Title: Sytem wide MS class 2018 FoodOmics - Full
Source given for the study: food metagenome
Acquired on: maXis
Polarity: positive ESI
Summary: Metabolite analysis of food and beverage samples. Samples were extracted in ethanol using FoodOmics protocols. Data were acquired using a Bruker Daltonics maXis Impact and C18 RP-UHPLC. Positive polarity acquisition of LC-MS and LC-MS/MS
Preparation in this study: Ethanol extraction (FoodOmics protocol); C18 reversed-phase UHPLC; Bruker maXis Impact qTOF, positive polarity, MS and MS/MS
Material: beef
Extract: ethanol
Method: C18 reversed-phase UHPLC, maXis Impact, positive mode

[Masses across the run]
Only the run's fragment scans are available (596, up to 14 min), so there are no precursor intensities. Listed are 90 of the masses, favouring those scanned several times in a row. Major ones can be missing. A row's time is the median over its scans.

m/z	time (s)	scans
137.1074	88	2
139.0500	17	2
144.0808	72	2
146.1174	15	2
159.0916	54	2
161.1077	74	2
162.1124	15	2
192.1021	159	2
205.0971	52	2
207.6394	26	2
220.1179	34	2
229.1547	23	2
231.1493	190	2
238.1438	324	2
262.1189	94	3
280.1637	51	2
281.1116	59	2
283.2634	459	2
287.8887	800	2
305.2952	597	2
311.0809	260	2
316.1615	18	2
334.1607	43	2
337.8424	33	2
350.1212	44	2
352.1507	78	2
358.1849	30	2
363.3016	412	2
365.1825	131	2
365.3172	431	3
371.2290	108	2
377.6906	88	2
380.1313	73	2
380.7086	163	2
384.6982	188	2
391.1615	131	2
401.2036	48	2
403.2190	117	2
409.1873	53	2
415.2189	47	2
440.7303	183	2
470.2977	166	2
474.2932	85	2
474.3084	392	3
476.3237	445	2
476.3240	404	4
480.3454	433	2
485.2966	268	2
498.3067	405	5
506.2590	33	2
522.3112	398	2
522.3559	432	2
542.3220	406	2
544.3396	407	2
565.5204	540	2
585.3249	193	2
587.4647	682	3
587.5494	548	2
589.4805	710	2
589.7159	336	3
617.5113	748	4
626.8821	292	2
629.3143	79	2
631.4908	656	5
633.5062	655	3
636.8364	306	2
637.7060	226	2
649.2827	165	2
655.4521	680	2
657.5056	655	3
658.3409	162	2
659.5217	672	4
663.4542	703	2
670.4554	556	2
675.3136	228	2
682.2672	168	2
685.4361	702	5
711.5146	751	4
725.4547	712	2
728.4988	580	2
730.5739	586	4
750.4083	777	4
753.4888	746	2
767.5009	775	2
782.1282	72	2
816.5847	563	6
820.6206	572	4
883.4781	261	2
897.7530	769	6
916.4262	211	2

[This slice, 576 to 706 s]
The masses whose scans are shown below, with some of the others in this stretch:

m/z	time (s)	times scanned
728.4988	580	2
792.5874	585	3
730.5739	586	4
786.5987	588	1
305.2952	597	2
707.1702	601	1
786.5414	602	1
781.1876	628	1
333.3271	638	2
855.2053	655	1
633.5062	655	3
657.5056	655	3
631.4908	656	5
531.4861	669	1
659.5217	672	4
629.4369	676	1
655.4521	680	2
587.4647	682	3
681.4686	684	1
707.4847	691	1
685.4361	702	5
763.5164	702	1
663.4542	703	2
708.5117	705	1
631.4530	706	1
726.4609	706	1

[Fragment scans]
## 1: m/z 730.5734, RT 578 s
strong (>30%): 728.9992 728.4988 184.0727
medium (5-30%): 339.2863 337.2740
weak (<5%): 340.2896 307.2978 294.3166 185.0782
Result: Composition C41H81NO7P+; not identified further.

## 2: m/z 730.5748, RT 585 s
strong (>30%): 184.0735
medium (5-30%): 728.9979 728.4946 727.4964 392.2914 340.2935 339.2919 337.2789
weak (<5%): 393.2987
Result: Composition C41H81NO7P+; not identified further. Class: Glycerophospholipids.
Peaks:
- 184.0735 C5H15NO4P+
- 339.2919 C24H37N+•
- 392.2914 C20H43NO4P+
- 393.2987 C24H41O4+

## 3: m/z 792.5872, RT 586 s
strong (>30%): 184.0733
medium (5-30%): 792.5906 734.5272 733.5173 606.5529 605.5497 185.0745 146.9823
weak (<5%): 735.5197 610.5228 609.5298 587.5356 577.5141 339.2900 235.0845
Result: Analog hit: PC 36:1 | [M+Na]+ | delta -18.0106 | -H2O. 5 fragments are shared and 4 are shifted. Ion formula C44H84NNaO7P+. Treat the relationship as a lead only.
Peaks:
- 146.9823 C2H5NaO4P+
- 733.5173 C41H75NaO7P+ loss of C3H9N
- 792.5906 C44H84NNaO7P+ precursor

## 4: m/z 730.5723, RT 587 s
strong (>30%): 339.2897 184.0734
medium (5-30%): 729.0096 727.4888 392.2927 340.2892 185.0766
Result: Composition C41H81NO7P+; not identified further.
Peaks:
- 184.0734 C5H15NO4P+
- 339.2897 C21H39O3+
- 392.2927 C20H43NO4P+

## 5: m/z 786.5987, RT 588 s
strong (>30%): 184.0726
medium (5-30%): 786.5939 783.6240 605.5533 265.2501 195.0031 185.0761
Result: Lipid: PC 36:2 (C44H84NO8P, [M+H]+).
Peaks:
- 184.0726 C5H15NO4P+
- 786.5939 C44H85NO8P+ precursor

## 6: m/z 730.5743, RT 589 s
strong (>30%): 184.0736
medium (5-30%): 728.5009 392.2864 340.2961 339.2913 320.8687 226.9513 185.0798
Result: Composition C41H81NO7P+; not identified further.
Peaks:
- 184.0736 C5H15NO4P+
- 339.2913 C21H39O3+

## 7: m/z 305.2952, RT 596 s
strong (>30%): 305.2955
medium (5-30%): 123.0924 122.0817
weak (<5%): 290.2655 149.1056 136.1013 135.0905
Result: By mass alone: 123.0924 C7H11N2+. No confident formula. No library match.

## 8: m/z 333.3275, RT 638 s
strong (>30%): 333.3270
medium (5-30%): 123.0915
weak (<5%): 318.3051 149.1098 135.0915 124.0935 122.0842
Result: Composition C22H41N2+; not identified further.
Peaks:
- 122.0842 C7H10N2+•
- 123.0915 C7H11N2+
- 135.0915 C8H11N2+ loss of C14H30
- 333.3270 C22H41N2+ precursor

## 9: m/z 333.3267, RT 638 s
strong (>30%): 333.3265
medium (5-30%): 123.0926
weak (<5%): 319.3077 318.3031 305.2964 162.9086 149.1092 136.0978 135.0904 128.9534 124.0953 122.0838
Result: Composition C22H41N2+; not identified further. This scan alone may not settle the call.
Peaks:
- 122.0838 C7H10N2+•
- 123.0926 C7H11N2+
- 305.2964 C20H37N2+ loss of C2H4
- 318.3031 C21H38N2+•
- 333.3265 C22H41N2+ precursor
Possible structures for C22H41N2 [M]+ (probability):
- N,N-dimethyl-1-pentadecylpyridin-1-ium-4-amine, CCCCCCCCCCCCCCC[n+]1ccc(N(C)C)cc1 0.10
- other 0.90

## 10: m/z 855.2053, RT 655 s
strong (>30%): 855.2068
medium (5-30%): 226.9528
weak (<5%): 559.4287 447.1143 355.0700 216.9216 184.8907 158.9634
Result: Reads as siloxane background ion. This scan alone may not settle the call.

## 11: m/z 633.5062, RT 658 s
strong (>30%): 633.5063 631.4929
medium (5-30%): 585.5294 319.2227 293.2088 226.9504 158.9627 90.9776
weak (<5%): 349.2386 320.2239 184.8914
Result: Formula candidates: C34H69N2O8+ 0.21. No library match.

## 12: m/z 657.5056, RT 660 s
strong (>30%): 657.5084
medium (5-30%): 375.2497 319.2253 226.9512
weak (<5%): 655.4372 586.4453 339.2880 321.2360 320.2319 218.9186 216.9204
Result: Tentative composition C39H70NaO6+.
Peaks:
- 319.2253 C18H32NaO3+
- 339.2880 C19H40NaO3+
- 375.2497 C21H36NaO4+
- 657.5084 C39H70NaO6+ precursor

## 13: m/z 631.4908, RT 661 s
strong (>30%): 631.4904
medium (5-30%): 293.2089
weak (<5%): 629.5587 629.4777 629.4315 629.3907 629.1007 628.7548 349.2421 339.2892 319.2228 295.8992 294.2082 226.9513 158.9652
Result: Composition C37H68NaO6+; not identified further. This scan alone may not settle the call.

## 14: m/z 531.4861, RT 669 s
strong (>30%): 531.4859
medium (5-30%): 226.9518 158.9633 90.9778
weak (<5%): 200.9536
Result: Composition C32H64N2NaO2+; not identified further. Another ion of the same compound would help confirm this.

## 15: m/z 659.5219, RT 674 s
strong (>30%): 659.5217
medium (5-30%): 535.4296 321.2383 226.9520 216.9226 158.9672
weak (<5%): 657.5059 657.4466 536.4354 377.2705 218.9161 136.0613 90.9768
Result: Reads as inorganic or metal-containing ion.

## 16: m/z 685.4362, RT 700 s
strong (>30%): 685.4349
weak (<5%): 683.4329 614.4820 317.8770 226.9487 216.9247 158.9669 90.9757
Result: Composition C42H63NaO4P+; not identified further. Another ion of the same compound would help confirm this.

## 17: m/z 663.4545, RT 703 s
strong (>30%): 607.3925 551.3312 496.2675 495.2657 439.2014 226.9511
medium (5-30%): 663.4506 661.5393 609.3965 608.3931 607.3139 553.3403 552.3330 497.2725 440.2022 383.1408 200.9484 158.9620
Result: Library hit: Tris(2,4-di-tert-butylphenyl)phosphate; C42H63O4P; [M+H]+; CC(C)(C)c1ccc(OP(=O)(Oc2ccc(C(C)(C)C)cc2C(C)(C)C)Oc2ccc(C(C)(C)C)cc2C(C)(C)C)c(C(C)(C)C)c1.
Peaks:
- 383.1408 C22H24O4P+
- 495.2657 C30H40O4P+ loss of C12H24
- 551.3312 C34H48O4P+ loss of C8H16
- 607.3925 C38H56O4P+ loss of C4H8
- 663.4506 C42H64O4P+ precursor

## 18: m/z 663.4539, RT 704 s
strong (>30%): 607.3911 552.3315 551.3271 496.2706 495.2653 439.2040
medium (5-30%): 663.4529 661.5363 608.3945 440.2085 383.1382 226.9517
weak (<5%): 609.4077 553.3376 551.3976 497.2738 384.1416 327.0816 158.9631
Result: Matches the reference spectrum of Tris(2,4-di-tert-butylphenyl)phosphate. Formula C42H63O4P, ion [M+H]+, structure O=P(Oc1ccc(C(C)(C)C)cc1C(C)(C)C)(Oc1ccc(C(C)(C)C)cc1C(C)(C)C)Oc1ccc(C(C)(C)C)cc1C(C)(C)C.
Peaks:
- 439.2040 C26H32O4P+
- 495.2653 C30H40O4P+ loss of C12H24
- 551.3271 C34H48O4P+ loss of C8H16
- 607.3911 C38H56O4P+ loss of C4H8
- 663.4529 C42H64O4P+ precursor

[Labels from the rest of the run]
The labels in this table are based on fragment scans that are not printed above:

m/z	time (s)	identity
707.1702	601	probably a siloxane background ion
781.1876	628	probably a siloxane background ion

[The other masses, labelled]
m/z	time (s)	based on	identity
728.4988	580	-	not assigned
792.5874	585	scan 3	C44H84NNaO7P+
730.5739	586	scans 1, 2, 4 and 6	probably C41H81NO7P+
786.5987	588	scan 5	PC 36:2, C44H84NO8P [M+H]+
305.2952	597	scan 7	not assigned
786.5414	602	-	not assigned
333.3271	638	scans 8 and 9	C22H41N2+
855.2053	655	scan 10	probably a siloxane background ion
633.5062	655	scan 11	not assigned
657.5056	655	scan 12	tentatively C39H70NaO6+
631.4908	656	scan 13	probably C37H68NaO6+
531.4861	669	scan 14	probably C32H64N2NaO2+
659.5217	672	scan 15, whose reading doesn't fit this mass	not assigned
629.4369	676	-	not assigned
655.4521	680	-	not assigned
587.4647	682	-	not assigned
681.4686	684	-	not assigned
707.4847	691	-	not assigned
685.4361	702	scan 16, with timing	probably [M+Na]+ of the molecule that gives 663.4542 (putatively Tris(2,4-di-tert-butylphenyl)phosphate), usually a lab contaminant
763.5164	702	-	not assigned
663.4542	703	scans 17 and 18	putatively Tris(2,4-di-tert-butylphenyl)phosphate, C42H63O4P [M+H]+, usually a lab contaminant
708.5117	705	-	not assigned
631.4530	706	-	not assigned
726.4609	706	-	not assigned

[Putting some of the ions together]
- At 703 s, 2 masses probably come from one molecule, putatively Tris(2,4-di-tert-butylphenyl)phosphate (C42H63O4P), usually a lab contaminant: 663.4542 [M+H]+ and 685.4361 [M+Na]+.